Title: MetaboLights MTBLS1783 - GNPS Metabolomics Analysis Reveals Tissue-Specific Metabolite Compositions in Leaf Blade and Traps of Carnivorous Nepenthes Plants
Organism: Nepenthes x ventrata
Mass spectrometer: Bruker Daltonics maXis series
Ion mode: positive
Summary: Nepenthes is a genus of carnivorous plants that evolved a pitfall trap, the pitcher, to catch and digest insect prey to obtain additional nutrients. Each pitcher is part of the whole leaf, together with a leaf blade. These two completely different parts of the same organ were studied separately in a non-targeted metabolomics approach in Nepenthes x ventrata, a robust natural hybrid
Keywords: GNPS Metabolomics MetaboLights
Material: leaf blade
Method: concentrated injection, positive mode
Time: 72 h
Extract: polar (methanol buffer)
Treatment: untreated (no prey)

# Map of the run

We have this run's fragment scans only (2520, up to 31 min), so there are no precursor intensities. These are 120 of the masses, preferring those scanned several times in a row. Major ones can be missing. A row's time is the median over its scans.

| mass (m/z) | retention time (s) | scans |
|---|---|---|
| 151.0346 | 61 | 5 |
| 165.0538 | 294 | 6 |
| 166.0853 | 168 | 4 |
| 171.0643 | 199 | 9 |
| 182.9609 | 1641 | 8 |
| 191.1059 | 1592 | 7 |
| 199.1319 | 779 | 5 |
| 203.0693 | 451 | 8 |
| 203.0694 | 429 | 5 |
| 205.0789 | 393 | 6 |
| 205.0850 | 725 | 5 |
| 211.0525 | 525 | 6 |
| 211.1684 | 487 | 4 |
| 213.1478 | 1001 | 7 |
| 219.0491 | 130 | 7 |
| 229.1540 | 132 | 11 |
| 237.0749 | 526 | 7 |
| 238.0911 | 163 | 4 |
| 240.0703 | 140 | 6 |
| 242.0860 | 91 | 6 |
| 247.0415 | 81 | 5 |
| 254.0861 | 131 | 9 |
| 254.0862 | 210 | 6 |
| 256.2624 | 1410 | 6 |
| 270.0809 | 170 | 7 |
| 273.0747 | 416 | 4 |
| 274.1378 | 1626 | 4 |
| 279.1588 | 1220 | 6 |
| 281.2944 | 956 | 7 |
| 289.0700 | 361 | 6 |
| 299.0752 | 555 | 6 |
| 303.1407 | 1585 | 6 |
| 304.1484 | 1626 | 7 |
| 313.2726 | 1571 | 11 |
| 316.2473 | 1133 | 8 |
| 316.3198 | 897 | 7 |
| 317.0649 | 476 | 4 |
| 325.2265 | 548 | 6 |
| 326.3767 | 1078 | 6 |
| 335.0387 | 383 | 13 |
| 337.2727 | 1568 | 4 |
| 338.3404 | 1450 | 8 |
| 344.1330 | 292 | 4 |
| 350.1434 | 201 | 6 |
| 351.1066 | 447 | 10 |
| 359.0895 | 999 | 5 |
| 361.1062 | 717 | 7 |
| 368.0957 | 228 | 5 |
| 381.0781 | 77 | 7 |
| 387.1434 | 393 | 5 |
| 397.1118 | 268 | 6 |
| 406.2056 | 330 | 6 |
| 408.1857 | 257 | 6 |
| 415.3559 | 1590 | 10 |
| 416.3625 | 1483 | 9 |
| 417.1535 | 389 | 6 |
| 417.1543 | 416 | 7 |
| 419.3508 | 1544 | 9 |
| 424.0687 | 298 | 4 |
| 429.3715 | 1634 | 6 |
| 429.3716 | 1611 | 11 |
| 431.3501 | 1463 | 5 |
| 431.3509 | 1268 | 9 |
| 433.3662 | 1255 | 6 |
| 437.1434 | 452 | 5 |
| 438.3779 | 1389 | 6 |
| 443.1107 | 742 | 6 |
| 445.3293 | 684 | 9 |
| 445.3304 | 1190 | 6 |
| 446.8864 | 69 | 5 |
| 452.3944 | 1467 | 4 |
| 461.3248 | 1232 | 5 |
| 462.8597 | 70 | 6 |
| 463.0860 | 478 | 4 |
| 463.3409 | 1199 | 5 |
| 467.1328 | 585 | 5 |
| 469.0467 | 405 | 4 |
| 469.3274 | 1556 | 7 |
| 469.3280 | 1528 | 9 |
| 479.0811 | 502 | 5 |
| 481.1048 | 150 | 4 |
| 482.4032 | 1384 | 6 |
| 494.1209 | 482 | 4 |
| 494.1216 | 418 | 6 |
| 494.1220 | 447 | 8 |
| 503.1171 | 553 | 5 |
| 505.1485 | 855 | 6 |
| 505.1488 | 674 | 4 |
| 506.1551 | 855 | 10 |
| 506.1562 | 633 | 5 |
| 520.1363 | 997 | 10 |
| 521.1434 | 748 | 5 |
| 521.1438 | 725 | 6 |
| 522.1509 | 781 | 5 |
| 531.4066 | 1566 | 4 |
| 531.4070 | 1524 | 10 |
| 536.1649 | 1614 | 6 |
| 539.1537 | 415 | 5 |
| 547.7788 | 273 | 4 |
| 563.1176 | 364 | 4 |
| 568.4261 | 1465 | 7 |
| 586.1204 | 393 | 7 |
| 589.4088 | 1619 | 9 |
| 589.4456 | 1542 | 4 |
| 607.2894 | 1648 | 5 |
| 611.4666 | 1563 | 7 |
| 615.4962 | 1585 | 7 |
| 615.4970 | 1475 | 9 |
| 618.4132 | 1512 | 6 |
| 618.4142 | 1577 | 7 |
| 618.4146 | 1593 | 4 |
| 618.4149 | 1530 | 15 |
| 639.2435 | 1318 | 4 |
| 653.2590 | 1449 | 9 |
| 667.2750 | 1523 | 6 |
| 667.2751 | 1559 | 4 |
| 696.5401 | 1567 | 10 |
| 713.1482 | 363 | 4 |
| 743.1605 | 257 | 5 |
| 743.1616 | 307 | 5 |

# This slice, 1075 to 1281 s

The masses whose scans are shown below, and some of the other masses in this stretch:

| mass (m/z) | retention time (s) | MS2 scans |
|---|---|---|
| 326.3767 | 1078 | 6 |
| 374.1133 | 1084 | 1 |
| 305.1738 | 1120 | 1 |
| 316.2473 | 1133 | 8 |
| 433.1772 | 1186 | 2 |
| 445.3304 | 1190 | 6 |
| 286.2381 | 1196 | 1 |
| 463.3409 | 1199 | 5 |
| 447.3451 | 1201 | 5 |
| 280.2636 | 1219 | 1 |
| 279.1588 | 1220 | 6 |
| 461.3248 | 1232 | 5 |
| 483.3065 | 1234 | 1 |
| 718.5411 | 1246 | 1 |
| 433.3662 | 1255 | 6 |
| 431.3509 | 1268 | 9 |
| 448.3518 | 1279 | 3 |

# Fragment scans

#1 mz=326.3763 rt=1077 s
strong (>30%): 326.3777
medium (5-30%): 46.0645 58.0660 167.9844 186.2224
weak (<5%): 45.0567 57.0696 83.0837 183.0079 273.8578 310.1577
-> [M]+ of C22H48N; a weak lead is Didecyl-dimethylammonium, CCCCCCCCCC[N+](C)(C)CCCCCCCCCC or something close to it. Class: Organonitrogen compounds.
Peak formulas, by exact mass: 326.3777 C22H48N+ precursor | 186.2224 C12H28N+ | 58.0660 C3H8N+ | 57.0696 C4H9+ | 46.0645 C2H8N+

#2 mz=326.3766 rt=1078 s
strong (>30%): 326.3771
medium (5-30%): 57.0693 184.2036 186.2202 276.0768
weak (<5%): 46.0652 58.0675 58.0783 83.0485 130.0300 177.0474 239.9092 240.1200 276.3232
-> Ion formula C22H48N+; adduct and structure open.

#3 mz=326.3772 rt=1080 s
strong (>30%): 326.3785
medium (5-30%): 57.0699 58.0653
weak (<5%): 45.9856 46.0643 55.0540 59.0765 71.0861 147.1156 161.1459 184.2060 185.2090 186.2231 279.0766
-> [M]+ of C22H48N; a weak lead is Didecyl-dimethylammonium, CCCCCCCCCC[N+](C)(C)CCCCCCCCCC or something close to it. Class: Organonitrogen compounds.
Peak formulas, by exact mass: 326.3785 C22H48N+ precursor | 184.2060 C12H26N+ | 71.0861 C5H11+ | 58.0653 C3H8N+ | 57.0699 C4H9+ | 55.0540 C4H7+ | 46.0643 C2H8N+

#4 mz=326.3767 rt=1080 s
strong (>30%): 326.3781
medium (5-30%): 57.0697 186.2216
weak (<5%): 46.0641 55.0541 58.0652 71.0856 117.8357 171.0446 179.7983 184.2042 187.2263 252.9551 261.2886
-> Didecyl-dimethylammonium, CCCCCCCCCC[N+](C)(C)CCCCCCCCCC or a close isomer (C22H48N, [M]+). Class: Organonitrogen compounds.
Peak formulas, by exact mass: 326.3781 C22H48N+ precursor | 186.2216 C12H28N+ | 184.2042 C12H26N+ | 71.0856 C5H11+ | 58.0652 C3H8N+ | 57.0697 C4H9+ | 55.0541 C4H7+ | 46.0641 C2H8N+

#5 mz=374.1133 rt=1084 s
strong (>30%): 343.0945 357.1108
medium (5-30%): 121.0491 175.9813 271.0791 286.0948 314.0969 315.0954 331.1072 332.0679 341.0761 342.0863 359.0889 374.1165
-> Neutral losses: CH4O to 342.0863, C3H6 to 332.0679, HNCO to 331.1072. No confident formula. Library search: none.

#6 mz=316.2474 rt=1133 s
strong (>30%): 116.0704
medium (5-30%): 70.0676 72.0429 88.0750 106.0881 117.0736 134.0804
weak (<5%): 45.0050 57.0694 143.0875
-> Ion formula C17H34NO4+; adduct and structure open. A better scan would help confirm this.
Peak formulas, by exact mass: 134.0804 C5H12NO3+ | 116.0704 C5H10NO2+ | 88.0750 C4H10NO+ | 57.0694 C4H9+

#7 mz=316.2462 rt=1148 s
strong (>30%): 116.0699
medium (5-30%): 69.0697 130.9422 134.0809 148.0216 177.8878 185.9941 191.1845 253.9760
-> Tentative composition C17H34NO4+.
Peak formulas, by exact mass: 134.0809 C5H12NO3+ | 116.0699 C5H10NO2+ | 69.0697 C5H9+

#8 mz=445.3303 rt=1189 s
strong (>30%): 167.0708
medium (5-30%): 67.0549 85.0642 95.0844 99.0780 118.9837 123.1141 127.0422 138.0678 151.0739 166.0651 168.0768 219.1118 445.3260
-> Tentative composition C28H45O4+.
Peak formulas, by exact mass: 445.3260 C28H45O4+ precursor | 167.0708 C9H11O3+ | 151.0739 C9H11O2+ | 95.0844 C7H11+ | 85.0642 C5H9O+ | 67.0549 C5H7+

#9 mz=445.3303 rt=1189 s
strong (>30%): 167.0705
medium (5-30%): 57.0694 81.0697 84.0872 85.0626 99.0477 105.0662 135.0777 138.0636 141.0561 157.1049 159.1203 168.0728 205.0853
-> Tentative composition C28H45O4+.
Peak formulas, by exact mass: 205.0853 C12H13O3+ | 167.0705 C9H11O3+ | 81.0697 C6H9+ | 57.0694 C4H9+

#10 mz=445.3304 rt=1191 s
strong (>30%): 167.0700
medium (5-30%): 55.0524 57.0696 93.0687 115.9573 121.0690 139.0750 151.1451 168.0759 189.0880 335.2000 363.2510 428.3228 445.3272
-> Ion formula C28H45O4+; adduct and structure open.
Peak formulas, by exact mass: 445.3272 C28H45O4+ precursor | 363.2510 C22H35O4+ loss of C6H10 | 167.0700 C9H11O3+ | 139.0750 C8H11O2+ | 93.0687 C7H9+ | 57.0696 C4H9+

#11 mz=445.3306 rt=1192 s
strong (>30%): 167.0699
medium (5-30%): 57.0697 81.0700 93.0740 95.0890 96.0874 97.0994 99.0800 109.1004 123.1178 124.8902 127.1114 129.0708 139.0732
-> Tentative composition C28H45O4+.
Peak formulas, by exact mass: 167.0699 C9H11O3+ | 127.1114 C8H15O+ | 109.1004 C8H13+ | 99.0800 C6H11O+ | 81.0700 C6H9+ | 57.0697 C4H9+

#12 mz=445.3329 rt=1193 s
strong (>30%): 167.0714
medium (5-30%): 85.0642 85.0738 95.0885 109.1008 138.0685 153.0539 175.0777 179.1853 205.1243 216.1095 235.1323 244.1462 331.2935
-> Tentative composition C28H45O4+. A better scan would help confirm this.

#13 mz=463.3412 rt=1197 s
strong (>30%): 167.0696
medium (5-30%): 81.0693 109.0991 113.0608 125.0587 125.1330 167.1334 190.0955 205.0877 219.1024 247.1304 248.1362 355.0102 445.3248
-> Tentative composition C28H47O5+.
Peak formulas, by exact mass: 247.1304 C15H19O3+ | 219.1024 C13H15O3+ | 167.0696 C9H11O3+ | 125.1330 C9H17+ | 125.0587 C7H9O2+ | 81.0693 C6H9+

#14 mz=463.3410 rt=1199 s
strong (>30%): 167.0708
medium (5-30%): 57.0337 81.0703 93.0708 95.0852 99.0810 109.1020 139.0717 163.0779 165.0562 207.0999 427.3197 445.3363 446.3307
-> Tentative composition C28H47O5+.
Peak formulas, by exact mass: 427.3197 C28H43O3+ loss of 2 H2O | 207.0999 C12H15O3+ | 167.0708 C9H11O3+ | 109.1020 C8H13+ | 99.0810 C6H11O+ | 95.0852 C7H11+ | 93.0708 C7H9+ | 81.0703 C6H9+ | 57.0337 C3H5O+

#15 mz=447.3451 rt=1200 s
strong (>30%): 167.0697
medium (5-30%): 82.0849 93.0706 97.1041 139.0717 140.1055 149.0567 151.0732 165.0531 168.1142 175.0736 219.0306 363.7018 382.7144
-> Tentative composition C28H47O4+. A better scan would help confirm this.
Peak formulas, by exact mass: 175.0736 C11H11O2+ | 167.0697 C9H11O3+ | 165.0531 C9H9O3+ | 93.0706 C7H9+

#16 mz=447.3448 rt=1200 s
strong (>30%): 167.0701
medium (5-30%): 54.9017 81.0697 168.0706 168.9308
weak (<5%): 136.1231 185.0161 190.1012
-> Tentative composition C28H47O4+.
Peak formulas, by exact mass: 167.0701 C9H11O3+ | 81.0697 C6H9+

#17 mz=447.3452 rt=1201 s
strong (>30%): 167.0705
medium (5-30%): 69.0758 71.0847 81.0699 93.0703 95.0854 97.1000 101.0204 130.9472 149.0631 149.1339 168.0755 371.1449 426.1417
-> Tentative composition C28H47O4+. A better scan would help confirm this.
Peak formulas, by exact mass: 167.0705 C9H11O3+ | 97.1000 C7H13+ | 95.0854 C7H11+ | 93.0703 C7H9+ | 81.0699 C6H9+ | 71.0847 C5H11+

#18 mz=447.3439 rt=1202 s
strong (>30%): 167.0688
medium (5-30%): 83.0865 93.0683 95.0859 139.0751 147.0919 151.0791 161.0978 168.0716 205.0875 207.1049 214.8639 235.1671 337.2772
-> Tentative composition C28H47O4+. A better scan would help confirm this.
Peak formulas, by exact mass: 235.1671 C15H23O2+ | 167.0688 C9H11O3+ | 139.0751 C8H11O2+ | 95.0859 C7H11+ | 83.0865 C6H11+

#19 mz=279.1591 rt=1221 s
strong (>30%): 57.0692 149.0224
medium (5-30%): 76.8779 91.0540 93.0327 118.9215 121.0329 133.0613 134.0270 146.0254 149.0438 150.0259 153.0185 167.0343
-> Tentative formulas, best first: C16H23O4+, score 0.52. The first would be C16H22O4 as [M+H]+. If C16H23O4+: peaks explained: 167.0343 C8H7O4+, 153.0185 C7H5O4+, 149.0224 C8H5O3+, 93.0327 C6H5O+, 91.0540 C7H7+, 57.0692 C4H9+. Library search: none.

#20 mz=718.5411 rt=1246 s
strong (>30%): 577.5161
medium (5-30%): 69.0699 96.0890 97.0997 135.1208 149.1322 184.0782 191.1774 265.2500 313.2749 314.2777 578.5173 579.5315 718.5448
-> Fragments with one fitting formula: 149.1322 C11H17+, 97.0997 C7H13+, 69.0699 C5H9+. No confident formula. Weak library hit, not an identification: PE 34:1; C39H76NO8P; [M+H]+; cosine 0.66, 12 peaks.

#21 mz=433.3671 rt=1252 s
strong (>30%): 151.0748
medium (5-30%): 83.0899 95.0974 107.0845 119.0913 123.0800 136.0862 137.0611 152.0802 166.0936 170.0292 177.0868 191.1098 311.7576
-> Tentative composition C28H49O3+. Class: Prenol lipids.
Chance of each structure for C28H48O3 [M+H]+: 0.18 13'-Hydroxy-gamma-tocopherol, Cc1c(O)cc2c(c1C)OC(C)(CCCC(C)CCCC(C)CCCC(C)CO)CC2 | 0.07 Cc1cc(O)c(CO)c2c1OC(C)(CCCC(C)CCCC(C)CCCC(C)C)CC2 | 0.75 none of these
Peak formulas, by exact mass: 151.0748 C9H11O2+ | 123.0800 C8H11O+ | 107.0845 C8H11+

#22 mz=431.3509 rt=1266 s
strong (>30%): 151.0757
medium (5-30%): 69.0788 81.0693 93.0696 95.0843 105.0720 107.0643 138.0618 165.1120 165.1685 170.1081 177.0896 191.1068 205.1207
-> Ion formula C28H47O3+; adduct and structure open.
Peak formulas, by exact mass: 205.1207 C13H17O2+ | 191.1068 C12H15O2+ | 177.0896 C11H13O2+ | 170.1081 C13H14+• | 151.0757 C9H11O2+ | 95.0843 C7H11+ | 93.0696 C7H9+ | 81.0693 C6H9+

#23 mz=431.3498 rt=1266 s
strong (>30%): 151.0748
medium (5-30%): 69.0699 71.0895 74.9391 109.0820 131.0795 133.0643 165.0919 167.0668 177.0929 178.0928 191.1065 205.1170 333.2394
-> Ion formula C28H47O3+; adduct and structure open.
Peak formulas, by exact mass: 333.2394 C21H33O3+ loss of C7H14 | 191.1065 C12H15O2+ | 151.0748 C9H11O2+ | 133.0643 C9H9O+ | 69.0699 C5H9+

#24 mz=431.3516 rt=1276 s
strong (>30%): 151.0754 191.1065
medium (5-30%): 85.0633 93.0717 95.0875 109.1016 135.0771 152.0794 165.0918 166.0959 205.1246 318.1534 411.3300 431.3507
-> Tentative composition C28H47O3+.
Peak formulas, by exact mass: 431.3507 C28H47O3+ precursor | 191.1065 C12H15O2+ | 165.0918 C10H13O2+ | 151.0754 C9H11O2+ | 109.1016 C8H13+ | 85.0633 C5H9O+

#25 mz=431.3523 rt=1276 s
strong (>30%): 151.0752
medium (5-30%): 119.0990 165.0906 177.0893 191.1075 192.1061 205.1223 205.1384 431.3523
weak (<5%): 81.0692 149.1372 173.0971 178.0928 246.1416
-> Ion formula C28H47O3+; adduct and structure open. A better scan would help confirm this.
Peak formulas, by exact mass: 431.3523 C28H47O3+ precursor | 205.1223 C13H17O2+ | 191.1075 C12H15O2+ | 177.0893 C11H13O2+ | 165.0906 C10H13O2+ | 151.0752 C9H11O2+ | 81.0692 C6H9+

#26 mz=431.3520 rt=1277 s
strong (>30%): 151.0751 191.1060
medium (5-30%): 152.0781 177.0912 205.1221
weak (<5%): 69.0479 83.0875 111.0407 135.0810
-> Tentative composition C28H47O3+. Class: Prenol lipids.
Chance of each structure for C28H46O3 [M+H]+: 0.13 Cc1c(O)cc2c(c1C)OC(C)(CCCC(C)CCCC(C)CCCC(C)C=O)CC2 (in silico) | 0.04 Cc1c(O)cc2c(c1C)OC(C)(CCCC(C)CCCC(C)CCC1OC1(C)C)CC2 (in silico) | 0.83 none of these
Peak formulas, by exact mass: 205.1221 C13H17O2+ | 191.1060 C12H15O2+ | 177.0912 C11H13O2+ | 151.0751 C9H11O2+ | 135.0810 C9H11O+

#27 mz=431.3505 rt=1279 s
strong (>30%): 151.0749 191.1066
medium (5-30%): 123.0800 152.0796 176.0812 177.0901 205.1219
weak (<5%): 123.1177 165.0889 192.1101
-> Tentative composition C28H47O3+. Class: Prenol lipids.
Chance of each structure for C28H46O3 [M+H]+: 0.13 Cc1c(O)cc2c(c1C)OC(C)(CCCC(C)CCCC(C)CCCC(C)C=O)CC2 (in silico) | 0.04 Cc1c(O)cc2c(c1C)OC(C)(CCCC(C)CCCC(C)CCC1OC1(C)C)CC2 (in silico) | 0.83 none of these
Peak formulas, by exact mass: 205.1219 C13H17O2+ | 191.1066 C12H15O2+ | 177.0901 C11H13O2+ | 151.0749 C9H11O2+ | 123.1177 C9H15+ | 123.0800 C8H11O+

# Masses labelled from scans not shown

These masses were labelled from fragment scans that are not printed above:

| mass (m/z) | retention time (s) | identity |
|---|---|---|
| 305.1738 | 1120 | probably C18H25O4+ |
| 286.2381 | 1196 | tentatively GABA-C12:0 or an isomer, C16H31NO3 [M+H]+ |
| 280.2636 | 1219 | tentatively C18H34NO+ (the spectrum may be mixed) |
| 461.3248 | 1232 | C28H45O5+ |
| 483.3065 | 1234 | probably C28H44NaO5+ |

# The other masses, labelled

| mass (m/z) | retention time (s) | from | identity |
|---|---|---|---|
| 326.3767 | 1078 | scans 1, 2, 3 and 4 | Didecyl-dimethylammonium or an isomer, C22H48N [M]+, usually a lab contaminant |
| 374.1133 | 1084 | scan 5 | not assigned |
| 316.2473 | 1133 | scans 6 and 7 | probably C17H34NO4+ |
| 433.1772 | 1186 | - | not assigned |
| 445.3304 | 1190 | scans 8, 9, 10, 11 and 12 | tentatively C28H45O4+ |
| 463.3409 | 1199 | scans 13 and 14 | tentatively C28H47O5+ |
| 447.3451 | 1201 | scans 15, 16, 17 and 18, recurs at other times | tentatively C28H47O4+ (perhaps background, or a peak's tail) |
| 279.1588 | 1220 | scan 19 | not assigned |
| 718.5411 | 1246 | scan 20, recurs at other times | not assigned (perhaps background, or a peak's tail) |
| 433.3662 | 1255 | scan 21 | tentatively C28H49O3+ |
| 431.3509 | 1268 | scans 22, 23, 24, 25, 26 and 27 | C28H47O3+ |
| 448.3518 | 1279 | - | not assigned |